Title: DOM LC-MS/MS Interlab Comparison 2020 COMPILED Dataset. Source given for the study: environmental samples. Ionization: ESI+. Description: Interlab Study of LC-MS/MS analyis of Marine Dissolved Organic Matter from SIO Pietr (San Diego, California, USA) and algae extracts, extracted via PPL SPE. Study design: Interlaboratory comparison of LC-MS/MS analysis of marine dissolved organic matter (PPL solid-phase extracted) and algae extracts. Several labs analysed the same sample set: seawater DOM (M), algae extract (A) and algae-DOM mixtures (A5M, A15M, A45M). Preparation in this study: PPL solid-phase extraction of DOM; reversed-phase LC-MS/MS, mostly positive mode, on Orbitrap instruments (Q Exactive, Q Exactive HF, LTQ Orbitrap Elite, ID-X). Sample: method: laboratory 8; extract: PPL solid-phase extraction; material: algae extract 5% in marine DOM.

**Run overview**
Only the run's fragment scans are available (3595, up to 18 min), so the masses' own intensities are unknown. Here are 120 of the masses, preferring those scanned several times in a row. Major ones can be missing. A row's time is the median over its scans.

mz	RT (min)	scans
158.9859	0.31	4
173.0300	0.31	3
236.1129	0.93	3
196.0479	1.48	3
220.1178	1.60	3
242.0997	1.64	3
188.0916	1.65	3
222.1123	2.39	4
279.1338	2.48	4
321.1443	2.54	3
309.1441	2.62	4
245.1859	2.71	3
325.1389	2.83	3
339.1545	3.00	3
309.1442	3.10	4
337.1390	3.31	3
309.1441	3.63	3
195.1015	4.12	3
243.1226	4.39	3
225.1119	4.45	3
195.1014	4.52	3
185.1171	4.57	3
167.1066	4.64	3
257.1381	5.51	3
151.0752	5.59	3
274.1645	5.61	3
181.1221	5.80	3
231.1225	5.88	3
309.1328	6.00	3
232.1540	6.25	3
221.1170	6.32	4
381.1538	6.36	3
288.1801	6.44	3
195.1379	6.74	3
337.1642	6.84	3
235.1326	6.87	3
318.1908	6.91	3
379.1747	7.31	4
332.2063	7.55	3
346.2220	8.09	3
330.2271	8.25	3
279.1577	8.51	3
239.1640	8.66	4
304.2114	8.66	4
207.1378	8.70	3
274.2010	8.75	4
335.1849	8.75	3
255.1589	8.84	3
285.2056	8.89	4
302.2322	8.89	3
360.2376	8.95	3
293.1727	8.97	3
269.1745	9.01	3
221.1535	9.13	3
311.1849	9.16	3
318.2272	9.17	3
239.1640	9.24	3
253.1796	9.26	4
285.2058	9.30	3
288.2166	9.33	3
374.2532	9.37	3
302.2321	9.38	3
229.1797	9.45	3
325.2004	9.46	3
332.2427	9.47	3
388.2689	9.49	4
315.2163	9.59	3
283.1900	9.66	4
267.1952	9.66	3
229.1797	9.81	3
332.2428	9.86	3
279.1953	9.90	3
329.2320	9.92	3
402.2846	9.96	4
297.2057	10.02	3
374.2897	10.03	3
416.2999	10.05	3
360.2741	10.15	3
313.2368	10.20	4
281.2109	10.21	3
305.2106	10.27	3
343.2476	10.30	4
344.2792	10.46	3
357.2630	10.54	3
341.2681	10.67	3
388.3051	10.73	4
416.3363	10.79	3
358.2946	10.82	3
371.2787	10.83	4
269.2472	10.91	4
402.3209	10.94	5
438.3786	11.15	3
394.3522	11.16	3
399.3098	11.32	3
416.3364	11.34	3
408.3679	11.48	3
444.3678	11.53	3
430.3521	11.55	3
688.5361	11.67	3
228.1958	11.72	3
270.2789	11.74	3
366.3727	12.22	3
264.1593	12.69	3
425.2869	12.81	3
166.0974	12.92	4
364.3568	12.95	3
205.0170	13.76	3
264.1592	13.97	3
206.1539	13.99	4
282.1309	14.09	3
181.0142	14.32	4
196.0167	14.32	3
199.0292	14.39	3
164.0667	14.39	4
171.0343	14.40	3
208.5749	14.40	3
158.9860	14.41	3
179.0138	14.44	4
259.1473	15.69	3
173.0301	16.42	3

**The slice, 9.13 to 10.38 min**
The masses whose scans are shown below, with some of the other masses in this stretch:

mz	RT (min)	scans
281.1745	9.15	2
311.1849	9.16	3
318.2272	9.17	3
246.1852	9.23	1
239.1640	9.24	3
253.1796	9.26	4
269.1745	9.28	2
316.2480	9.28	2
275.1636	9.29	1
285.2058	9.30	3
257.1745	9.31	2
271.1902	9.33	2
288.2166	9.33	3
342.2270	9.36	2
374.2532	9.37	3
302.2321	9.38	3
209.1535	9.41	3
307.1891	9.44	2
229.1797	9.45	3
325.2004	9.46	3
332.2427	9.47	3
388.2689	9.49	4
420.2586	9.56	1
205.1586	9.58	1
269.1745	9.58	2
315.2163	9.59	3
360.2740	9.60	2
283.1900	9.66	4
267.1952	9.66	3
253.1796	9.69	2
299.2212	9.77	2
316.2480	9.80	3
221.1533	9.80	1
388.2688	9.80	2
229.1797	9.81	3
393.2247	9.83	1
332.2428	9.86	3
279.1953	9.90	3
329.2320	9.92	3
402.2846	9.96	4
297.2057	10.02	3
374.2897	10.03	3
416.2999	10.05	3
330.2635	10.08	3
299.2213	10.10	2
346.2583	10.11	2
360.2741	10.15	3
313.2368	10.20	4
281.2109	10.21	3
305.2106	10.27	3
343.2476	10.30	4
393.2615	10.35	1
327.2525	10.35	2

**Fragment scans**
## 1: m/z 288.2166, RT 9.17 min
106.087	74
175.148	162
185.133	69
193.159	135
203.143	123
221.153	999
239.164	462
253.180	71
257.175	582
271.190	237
Composition C15H30NO4+; not identified further. Estimated probability 1.00.
Peak formulas, by exact mass: 271.190 C15H27O4+ (loss of NH3) | 257.175 C14H25O4+ (loss of CH5N) | 253.180 C15H25O3+ (loss of H2O + NH3) | 239.164 C14H23O3+ | 221.153 C14H21O2+ | 203.143 C14H19O+ | 193.159 C13H21O+ | 185.133 C14H17+ | 175.148 C13H19+

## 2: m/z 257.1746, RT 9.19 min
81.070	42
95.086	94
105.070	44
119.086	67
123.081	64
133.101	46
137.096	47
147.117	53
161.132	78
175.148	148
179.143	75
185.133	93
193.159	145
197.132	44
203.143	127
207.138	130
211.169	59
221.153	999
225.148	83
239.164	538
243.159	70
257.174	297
Composition C14H25O4+; not identified further. Estimated probability 1.00. Class: Fatty Acyls.
Peak formulas, by exact mass: 257.174 precursor | 243.159 C13H23O4+ (loss of CH2) | 239.164 C14H23O3+ (loss of H2O) | 225.148 C13H21O3+ (loss of CH4O) | 221.153 C14H21O2+ (loss of 2 H2O) | 211.169 C13H23O2+ (loss of CH2O2) | 207.138 C13H19O2+ | 203.143 C14H19O+ (loss of 3 H2O) | 193.159 C13H21O+ (loss of CH2O2 + H2O) | 185.133 C14H17+ | 179.143 C12H19O+ (loss of C2H6O3) | 175.148 C13H19+ | 161.132 C12H17+ | 147.117 C11H15+ | 137.096 C9H13O+ | 133.101 C10H13+ | 123.081 C8H11O+ | 119.086 C9H11+ | 105.070 C8H9+ | 95.086 C7H11+ | 81.070 C6H9+

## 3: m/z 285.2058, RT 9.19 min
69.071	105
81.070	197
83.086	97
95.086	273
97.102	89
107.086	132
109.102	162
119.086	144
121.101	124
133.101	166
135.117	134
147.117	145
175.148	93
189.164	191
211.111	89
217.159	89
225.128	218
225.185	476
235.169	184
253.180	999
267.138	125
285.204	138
Likely formula C16H28O4 ([M+H]+, ion C16H29O4+). Estimated probability 0.91.
Peak formulas, by exact mass: 285.204 precursor | 253.180 C15H25O3+ (loss of CH4O) | 235.169 C15H23O2+ | 225.185 C14H25O2+ (loss of C2H4O2) | 217.159 C15H21O+ | 189.164 C14H21+ | 175.148 C13H19+ | 147.117 C11H15+ | 135.117 C10H15+ | 133.101 C10H13+ | 121.101 C9H13+ | 119.086 C9H11+ | 109.102 C8H13+ | 107.086 C8H11+ | 97.102 C7H13+ | 95.086 C7H11+ | 83.086 C6H11+ | 81.070 C6H9+ | 69.071 C5H9+

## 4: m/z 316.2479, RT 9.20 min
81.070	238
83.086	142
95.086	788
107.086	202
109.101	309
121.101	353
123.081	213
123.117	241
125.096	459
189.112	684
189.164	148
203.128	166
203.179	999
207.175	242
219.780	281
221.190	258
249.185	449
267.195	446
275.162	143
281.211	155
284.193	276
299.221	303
Composition C17H34NO4+; not identified further. Estimated probability 1.00.
Peak formulas, by exact mass: 281.211 C17H29O3+ (loss of H2O + NH3) | 267.195 C16H27O3+ | 249.185 C16H25O2+ | 221.190 C15H25O+ | 207.175 C14H23O+ | 203.179 C15H23+ | 203.128 C10H19O4+ | 189.164 C14H21+ | 189.112 C9H17O4+ | 125.096 C8H13O+ | 123.117 C9H15+ | 123.081 C8H11O+ | 121.101 C9H13+ | 109.101 C8H13+ | 107.086 C8H11+ | 95.086 C7H11+ | 83.086 C6H11+ | 81.070 C6H9+

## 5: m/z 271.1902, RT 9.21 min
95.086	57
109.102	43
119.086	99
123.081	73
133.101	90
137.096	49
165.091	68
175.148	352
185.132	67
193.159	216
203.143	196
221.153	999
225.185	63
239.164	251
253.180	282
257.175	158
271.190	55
Composition C15H27O4+; not identified further. Estimated probability 1.00.
Peak formulas, by exact mass: 271.190 precursor | 257.175 C14H25O4+ (loss of CH2) | 253.180 C15H25O3+ (loss of H2O) | 239.164 C14H23O3+ (loss of CH4O) | 225.185 C14H25O2+ (loss of CH2O2) | 221.153 C14H21O2+ | 203.143 C14H19O+ | 193.159 C13H21O+ (loss of C2H6O3) | 185.132 C14H17+ | 175.148 C13H19+ | 137.096 C9H13O+ | 133.101 C10H13+ | 123.081 C8H11O+ | 119.086 C9H11+ | 109.102 C8H13+ | 95.086 C7H11+

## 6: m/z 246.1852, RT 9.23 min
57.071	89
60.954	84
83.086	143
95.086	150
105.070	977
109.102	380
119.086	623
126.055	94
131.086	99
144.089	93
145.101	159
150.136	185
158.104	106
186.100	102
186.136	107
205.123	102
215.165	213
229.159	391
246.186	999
Composition C16H24NO+; not identified further. Estimated probability 1.00.
Peak formulas, by exact mass: 246.186 precursor | 229.159 C16H21O+ (loss of NH3) | 145.101 C11H13+ | 131.086 C10H11+ | 119.086 C9H11+ | 109.102 C8H13+ | 105.070 C8H9+ | 95.086 C7H11+ | 83.086 C6H11+ | 57.071 C4H9+

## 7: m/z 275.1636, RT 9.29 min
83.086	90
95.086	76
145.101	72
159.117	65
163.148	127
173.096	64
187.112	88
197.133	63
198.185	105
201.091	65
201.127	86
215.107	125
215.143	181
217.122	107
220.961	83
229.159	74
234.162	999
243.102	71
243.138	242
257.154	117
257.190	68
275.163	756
Composition C17H23O3+; not identified further. Estimated probability 0.99.
Peak formulas, by exact mass: 275.163 precursor | 257.154 C17H21O2+ (loss of H2O) | 243.138 C16H19O2+ (loss of CH4O) | 234.162 C15H22O2+• | 229.159 C16H21O+ (loss of CH2O2) | 217.122 C14H17O2+ (loss of C3H6O) | 215.143 C15H19O+ (loss of C2H4O2) | 215.107 C14H15O2+ (loss of C3H8O) | 201.127 C14H17O+ (loss of C3H6O2) | 201.091 C13H13O2+ (loss of C4H10O) | 197.133 C15H17+ (loss of C2H6O3) | 187.112 C13H15O+ (loss of C4H8O2) | 173.096 C12H13O+ | 163.148 C12H19+ | 159.117 C12H15+ | 145.101 C11H13+ | 95.086 C7H11+ | 83.086 C6H11+

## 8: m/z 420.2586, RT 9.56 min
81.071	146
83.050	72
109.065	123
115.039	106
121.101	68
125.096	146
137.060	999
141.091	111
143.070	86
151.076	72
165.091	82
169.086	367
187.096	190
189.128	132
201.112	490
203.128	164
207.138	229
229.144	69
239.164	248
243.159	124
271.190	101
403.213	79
Best ion formula, uncertain: C20H38NO8+. Estimated probability 0.58.
Peak formulas, by exact mass: 271.190 C15H27O4+ | 243.159 C13H23O4+ | 239.164 C14H23O3+ | 229.144 C12H21O4+ | 207.138 C13H19O2+ | 203.128 C10H19O4+ | 201.112 C10H17O4+ | 189.128 C13H17O+ | 187.096 C9H15O4+ | 169.086 C9H13O3+ | 165.091 C10H13O2+ | 151.076 C9H11O2+ | 143.070 C7H11O3+ | 141.091 C8H13O2+ | 137.060 C8H9O2+ | 125.096 C8H13O+ | 121.101 C9H13+ | 115.039 C5H7O3+ | 109.065 C7H9O+ | 83.050 C5H7O+ | 81.071 C6H9+

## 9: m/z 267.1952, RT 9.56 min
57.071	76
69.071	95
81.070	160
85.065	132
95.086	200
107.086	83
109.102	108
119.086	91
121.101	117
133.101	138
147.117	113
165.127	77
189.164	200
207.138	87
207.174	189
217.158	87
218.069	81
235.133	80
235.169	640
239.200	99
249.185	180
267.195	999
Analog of Methyl jasmonate (CCC=CCC1C(=O)CCC1CC(=O)OC); mass difference +42.0470, +C3H6. (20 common, 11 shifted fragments) Formula C16H26O3, [M+H]+. The link is tentative.
Peak formulas, by exact mass: 267.195 precursor | 249.185 C16H25O2+ (loss of H2O) | 235.169 C15H23O2+ (loss of CH4O) | 217.158 C15H21O+ | 207.174 C14H23O+ (loss of C2H4O2) | 207.138 C13H19O2+ (loss of C3H8O) | 189.164 C14H21+ (loss of C2H6O3) | 165.127 C11H17O+ | 147.117 C11H15+ | 133.101 C10H13+ | 121.101 C9H13+ | 119.086 C9H11+ | 109.102 C8H13+ | 107.086 C8H11+ | 95.086 C7H11+ | 85.065 C5H9O+ | 81.070 C6H9+ | 69.071 C5H9+ | 57.071 C4H9+

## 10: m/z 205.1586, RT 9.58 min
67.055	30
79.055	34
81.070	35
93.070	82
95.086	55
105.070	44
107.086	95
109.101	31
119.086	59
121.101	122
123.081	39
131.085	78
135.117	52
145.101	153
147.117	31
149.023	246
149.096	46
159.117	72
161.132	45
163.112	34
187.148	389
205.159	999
Composition C14H21O+; not identified further. Estimated probability 1.00.
Peak formulas, by exact mass: 205.159 precursor | 187.148 C14H19+ (loss of H2O) | 163.112 C11H15O+ (loss of C3H6) | 161.132 C12H17+ (loss of C2H4O) | 159.117 C12H15+ (loss of C2H6O) | 149.096 C10H13O+ (loss of C4H8) | 147.117 C11H15+ (loss of C3H6O) | 145.101 C11H13+ (loss of C3H8O) | 135.117 C10H15+ (loss of C4H6O) | 131.085 C10H11+ (loss of C4H10O) | 123.081 C8H11O+ (loss of C6H10) | 121.101 C9H13+ (loss of C5H8O) | 119.086 C9H11+ (loss of C5H10O) | 109.101 C8H13+ (loss of C6H8O) | 107.086 C8H11+ (loss of C6H10O) | 105.070 C8H9+ | 95.086 C7H11+ | 93.070 C7H9+ | 81.070 C6H9+ | 79.055 C6H7+ | 67.055 C5H7+

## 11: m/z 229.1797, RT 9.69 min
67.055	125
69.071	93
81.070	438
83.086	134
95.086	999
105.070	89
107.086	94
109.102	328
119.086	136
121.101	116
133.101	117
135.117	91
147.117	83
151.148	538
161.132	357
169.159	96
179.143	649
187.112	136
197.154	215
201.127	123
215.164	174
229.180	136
Likely formula C13H24O3 ([M+H]+, ion C13H25O3+). Estimated probability 0.95.
Peak formulas, by exact mass: 229.180 precursor | 215.164 C12H23O3+ (loss of CH2) | 197.154 C12H21O2+ (loss of CH4O) | 179.143 C12H19O+ | 169.159 C11H21O+ (loss of C2H4O2) | 161.132 C12H17+ | 151.148 C11H19+ (loss of C2H6O3) | 147.117 C11H15+ | 135.117 C10H15+ | 133.101 C10H13+ | 121.101 C9H13+ | 119.086 C9H11+ | 109.102 C8H13+ | 107.086 C8H11+ | 105.070 C8H9+ | 95.086 C7H11+ | 83.086 C6H11+ | 81.070 C6H9+ | 69.071 C5H9+ | 67.055 C5H7+

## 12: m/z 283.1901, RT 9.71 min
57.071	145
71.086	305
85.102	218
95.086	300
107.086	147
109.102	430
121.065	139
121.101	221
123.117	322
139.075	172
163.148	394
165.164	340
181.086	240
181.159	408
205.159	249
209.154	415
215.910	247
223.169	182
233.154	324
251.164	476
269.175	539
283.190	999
Composition C16H27O4+; not identified further. Estimated probability 0.97.
Peak formulas, by exact mass: 283.190 precursor | 269.175 C15H25O4+ (loss of CH2) | 251.164 C15H23O3+ (loss of CH4O) | 233.154 C15H21O2+ | 223.169 C14H23O2+ (loss of C2H4O2) | 209.154 C13H21O2+ (loss of C3H6O2) | 205.159 C14H21O+ (loss of C2H6O3) | 181.159 C12H21O+ | 181.086 C10H13O3+ | 165.164 C12H21+ | 163.148 C12H19+ | 139.075 C8H11O2+ | 123.117 C9H15+ | 121.101 C9H13+ | 121.065 C8H9O+ | 109.102 C8H13+ | 107.086 C8H11+ | 95.086 C7H11+ | 85.102 C6H13+ | 71.086 C5H11+ | 57.071 C4H9+

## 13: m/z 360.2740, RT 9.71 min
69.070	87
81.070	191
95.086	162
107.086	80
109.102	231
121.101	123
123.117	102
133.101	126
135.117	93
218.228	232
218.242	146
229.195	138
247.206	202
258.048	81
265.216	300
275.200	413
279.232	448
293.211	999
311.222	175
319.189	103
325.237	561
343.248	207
Composition C19H38NO5+; not identified further. Estimated probability 1.00.
Peak formulas, by exact mass: 343.248 C19H35O5+ (loss of NH3) | 325.237 C19H33O4+ (loss of H2O + NH3) | 311.222 C18H31O4+ | 293.211 C18H29O3+ | 279.232 C18H31O2+ | 275.200 C18H27O2+ | 265.216 C17H29O2+ | 247.206 C17H27O+ | 229.195 C17H25+ | 135.117 C10H15+ | 133.101 C10H13+ | 123.117 C9H15+ | 121.101 C9H13+ | 109.102 C8H13+ | 107.086 C8H11+ | 95.086 C7H11+ | 81.070 C6H9+ | 69.070 C5H9+

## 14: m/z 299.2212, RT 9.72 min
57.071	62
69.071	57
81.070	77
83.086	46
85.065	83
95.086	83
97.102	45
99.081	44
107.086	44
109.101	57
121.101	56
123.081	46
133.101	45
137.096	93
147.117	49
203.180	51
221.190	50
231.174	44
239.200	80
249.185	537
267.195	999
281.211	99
Likely formula C17H30O4 ([M+H]+, ion C17H31O4+). Estimated probability 0.98.
Peak formulas, by exact mass: 281.211 C17H29O3+ (loss of H2O) | 267.195 C16H27O3+ (loss of CH4O) | 249.185 C16H25O2+ | 239.200 C15H27O2+ (loss of C2H4O2) | 231.174 C16H23O+ | 221.190 C15H25O+ (loss of C2H6O3) | 203.180 C15H23+ | 147.117 C11H15+ | 137.096 C9H13O+ | 133.101 C10H13+ | 123.081 C8H11O+ | 121.101 C9H13+ | 109.101 C8H13+ | 107.086 C8H11+ | 99.081 C6H11O+ | 97.102 C7H13+ | 95.086 C7H11+ | 85.065 C5H9O+ | 83.086 C6H11+ | 81.070 C6H9+ | 69.071 C5H9+ | 57.071 C4H9+

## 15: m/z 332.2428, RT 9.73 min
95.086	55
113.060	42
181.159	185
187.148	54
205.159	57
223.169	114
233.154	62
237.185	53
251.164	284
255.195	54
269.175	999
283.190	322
Composition C17H34NO5+; not identified further. Estimated probability 1.00.
Peak formulas, by exact mass: 283.190 C16H27O4+ | 269.175 C15H25O4+ | 251.164 C15H23O3+ | 237.185 C15H25O2+ | 233.154 C15H21O2+ | 223.169 C14H23O2+ | 205.159 C14H21O+ | 187.148 C14H19+ | 181.159 C12H21O+ | 113.060 C6H9O2+ | 95.086 C7H11+

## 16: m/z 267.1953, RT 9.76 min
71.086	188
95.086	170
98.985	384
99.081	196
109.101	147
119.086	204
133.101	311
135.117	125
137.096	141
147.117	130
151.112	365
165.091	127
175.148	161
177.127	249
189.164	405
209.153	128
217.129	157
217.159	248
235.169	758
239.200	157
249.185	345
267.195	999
Composition C16H27O3+; not identified further. Estimated probability 0.99.
Peak formulas, by exact mass: 267.195 precursor | 249.185 C16H25O2+ (loss of H2O) | 239.200 C15H27O2+ (loss of CO) | 235.169 C15H23O2+ (loss of CH4O) | 217.159 C15H21O+ | 209.153 C13H21O2+ (loss of C3H6O) | 189.164 C14H21+ (loss of C2H6O3) | 177.127 C12H17O+ (loss of C4H10O2) | 175.148 C13H19+ (loss of C3H8O3) | 165.091 C10H13O2+ | 151.112 C10H15O+ | 147.117 C11H15+ | 137.096 C9H13O+ | 135.117 C10H15+ | 133.101 C10H13+ | 119.086 C9H11+ | 109.101 C8H13+ | 99.081 C6H11O+ | 95.086 C7H11+ | 71.086 C5H11+

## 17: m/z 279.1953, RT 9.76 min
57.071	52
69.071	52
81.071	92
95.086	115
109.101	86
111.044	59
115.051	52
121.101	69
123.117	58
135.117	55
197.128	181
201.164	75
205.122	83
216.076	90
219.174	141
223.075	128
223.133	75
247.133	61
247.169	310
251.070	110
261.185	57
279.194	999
Composition C17H27O3+; not identified further. Estimated probability 0.99.
Peak formulas, by exact mass: 279.194 precursor | 261.185 C17H25O2+ (loss of H2O) | 247.169 C16H23O2+ (loss of CH4O) | 223.133 C13H19O3+ (loss of C4H8) | 219.174 C15H23O+ (loss of C2H4O2) | 205.122 C13H17O2+ (loss of C4H10O) | 201.164 C15H21+ (loss of C2H6O3) | 135.117 C10H15+ | 123.117 C9H15+ | 121.101 C9H13+ | 111.044 C6H7O2+ | 109.101 C8H13+ | 95.086 C7H11+ | 81.071 C6H9+ | 69.071 C5H9+ | 57.071 C4H9+

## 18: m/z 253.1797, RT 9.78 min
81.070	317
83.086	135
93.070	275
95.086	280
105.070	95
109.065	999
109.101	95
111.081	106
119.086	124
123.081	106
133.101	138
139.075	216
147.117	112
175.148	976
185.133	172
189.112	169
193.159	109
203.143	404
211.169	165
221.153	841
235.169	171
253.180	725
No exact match. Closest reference: Methyl jasmonate, CCC=CCC1C(=O)CCC1CC(=O)OC ([M+H]+ 225.1485), shifted by +28.0313 (+C2H4). 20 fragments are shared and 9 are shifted. Likely C15H24O3, observed as [M+H]+. The scaffold is a hypothesis.
Peak formulas, by exact mass: 253.180 precursor | 235.169 C15H23O2+ (loss of H2O) | 221.153 C14H21O2+ (loss of CH4O) | 203.143 C14H19O+ | 193.159 C13H21O+ (loss of C2H4O2) | 175.148 C13H19+ (loss of C2H6O3) | 147.117 C11H15+ | 133.101 C10H13+ | 123.081 C8H11O+ | 119.086 C9H11+ | 111.081 C7H11O+ | 109.101 C8H13+ | 109.065 C7H9O+ | 105.070 C8H9+ | 95.086 C7H11+ | 93.070 C7H9+ | 83.086 C6H11+ | 81.070 C6H9+

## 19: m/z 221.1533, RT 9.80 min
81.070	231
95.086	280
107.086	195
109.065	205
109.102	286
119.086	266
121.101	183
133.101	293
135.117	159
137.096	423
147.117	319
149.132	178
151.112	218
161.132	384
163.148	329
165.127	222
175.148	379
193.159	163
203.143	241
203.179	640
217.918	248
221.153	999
Composition C14H21O2+; not identified further. Estimated probability 1.00.
Peak formulas, by exact mass: 221.153 precursor | 203.143 C14H19O+ (loss of H2O) | 193.159 C13H21O+ (loss of CO) | 175.148 C13H19+ (loss of CH2O2) | 165.127 C11H17O+ (loss of C3H4O) | 163.148 C12H19+ (loss of C2H2O2) | 161.132 C12H17+ (loss of C2H4O2) | 151.112 C10H15O+ (loss of C4H6O) | 149.132 C11H17+ (loss of C3H4O2) | 147.117 C11H15+ (loss of C3H6O2) | 137.096 C9H13O+ (loss of C5H8O) | 135.117 C10H15+ (loss of C4H6O2) | 133.101 C10H13+ (loss of C4H8O2) | 121.101 C9H13+ | 119.086 C9H11+ | 109.102 C8H13+ | 109.065 C7H9O+ | 107.086 C8H11+ | 95.086 C7H11+ | 81.070 C6H9+

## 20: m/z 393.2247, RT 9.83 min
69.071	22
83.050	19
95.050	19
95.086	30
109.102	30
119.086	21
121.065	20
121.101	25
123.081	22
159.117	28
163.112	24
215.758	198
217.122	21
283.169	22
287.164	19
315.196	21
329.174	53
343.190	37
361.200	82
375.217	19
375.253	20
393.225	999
Best ion formula, uncertain: C20H34NaO6+. This ion alone may not settle the call.

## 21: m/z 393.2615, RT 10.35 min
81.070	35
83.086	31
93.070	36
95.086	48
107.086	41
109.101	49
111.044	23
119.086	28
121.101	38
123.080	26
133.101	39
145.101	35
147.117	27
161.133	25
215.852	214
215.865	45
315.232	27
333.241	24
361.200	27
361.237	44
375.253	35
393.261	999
Likely formula C21H38O5 ([M+Na]+, ion C21H38NaO5+). This ion alone may not settle the call. Estimated probability 0.73.
Peak formulas, by exact mass: 393.261 precursor | 333.241 C19H34NaO3+ (loss of C2H4O2) | 315.232 C21H31O2+ | 161.133 C12H17+ | 147.117 C11H15+ | 145.101 C11H13+ | 133.101 C10H13+ | 123.080 C8H11O+ | 121.101 C9H13+ | 119.086 C9H11+ | 111.044 C6H7O2+ | 109.101 C8H13+ | 107.086 C8H11+ | 95.086 C7H11+ | 93.070 C7H9+ | 83.086 C6H11+ | 81.070 C6H9+

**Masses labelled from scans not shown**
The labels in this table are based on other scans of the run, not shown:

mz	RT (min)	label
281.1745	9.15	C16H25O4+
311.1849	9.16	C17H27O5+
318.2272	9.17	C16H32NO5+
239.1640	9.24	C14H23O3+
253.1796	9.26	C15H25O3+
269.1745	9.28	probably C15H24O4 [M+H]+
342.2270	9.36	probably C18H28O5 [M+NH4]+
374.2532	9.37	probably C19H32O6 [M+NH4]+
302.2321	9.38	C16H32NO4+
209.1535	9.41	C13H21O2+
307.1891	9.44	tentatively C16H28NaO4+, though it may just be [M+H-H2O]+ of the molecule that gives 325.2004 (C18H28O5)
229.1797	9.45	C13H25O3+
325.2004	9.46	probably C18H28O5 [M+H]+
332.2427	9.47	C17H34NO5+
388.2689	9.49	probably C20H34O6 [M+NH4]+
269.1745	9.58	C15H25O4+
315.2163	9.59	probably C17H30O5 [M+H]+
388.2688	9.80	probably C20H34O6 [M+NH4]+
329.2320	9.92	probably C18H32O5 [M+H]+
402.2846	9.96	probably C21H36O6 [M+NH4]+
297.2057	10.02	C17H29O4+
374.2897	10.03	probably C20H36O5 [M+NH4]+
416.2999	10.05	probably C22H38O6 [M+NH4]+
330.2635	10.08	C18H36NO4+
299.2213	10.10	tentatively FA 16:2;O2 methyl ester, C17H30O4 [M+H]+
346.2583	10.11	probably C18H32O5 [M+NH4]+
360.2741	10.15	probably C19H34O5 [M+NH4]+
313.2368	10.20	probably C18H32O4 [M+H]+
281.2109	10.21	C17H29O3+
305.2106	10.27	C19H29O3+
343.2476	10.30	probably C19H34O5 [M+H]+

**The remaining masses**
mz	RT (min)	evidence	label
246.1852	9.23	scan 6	C16H24NO+
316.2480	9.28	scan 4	C17H34NO4+
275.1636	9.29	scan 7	C17H23O3+
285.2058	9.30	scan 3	probably C16H28O4 [M+H]+
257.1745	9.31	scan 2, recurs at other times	C14H25O4+ (perhaps background, or a peak's tail)
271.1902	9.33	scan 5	C15H27O4+
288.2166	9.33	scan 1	C15H30NO4+
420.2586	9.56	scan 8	tentatively C20H38NO8+
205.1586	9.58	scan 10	C14H21O+
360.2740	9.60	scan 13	C19H38NO5+
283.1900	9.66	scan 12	C16H27O4+
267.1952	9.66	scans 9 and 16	probably C16H26O3 [M+H]+
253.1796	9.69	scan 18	probably C15H24O3 [M+H]+
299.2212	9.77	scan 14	probably C17H30O4 [M+H]+
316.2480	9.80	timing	probably [M+NH4]+ of the molecule that gives 299.2212 (C17H30O4)
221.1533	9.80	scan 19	C14H21O2+
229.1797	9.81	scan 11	probably C13H24O3 [M+H]+
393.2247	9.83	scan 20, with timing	probably [M+Na]+ of the molecule that gives 388.2688 (C20H34O6)
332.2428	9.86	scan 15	C17H34NO5+
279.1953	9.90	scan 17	C17H27O3+
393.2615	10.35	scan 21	probably C21H38O5 [M+Na]+
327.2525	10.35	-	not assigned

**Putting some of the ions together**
- At 9.77 min, 2 masses probably come from one molecule, C17H30O4: 299.2212 [M+H]+ and 316.2480 [M+NH4]+.
- At 9.80 min, 2 masses probably come from one molecule, C20H34O6: 388.2688 [M+NH4]+ and 393.2247 [M+Na]+.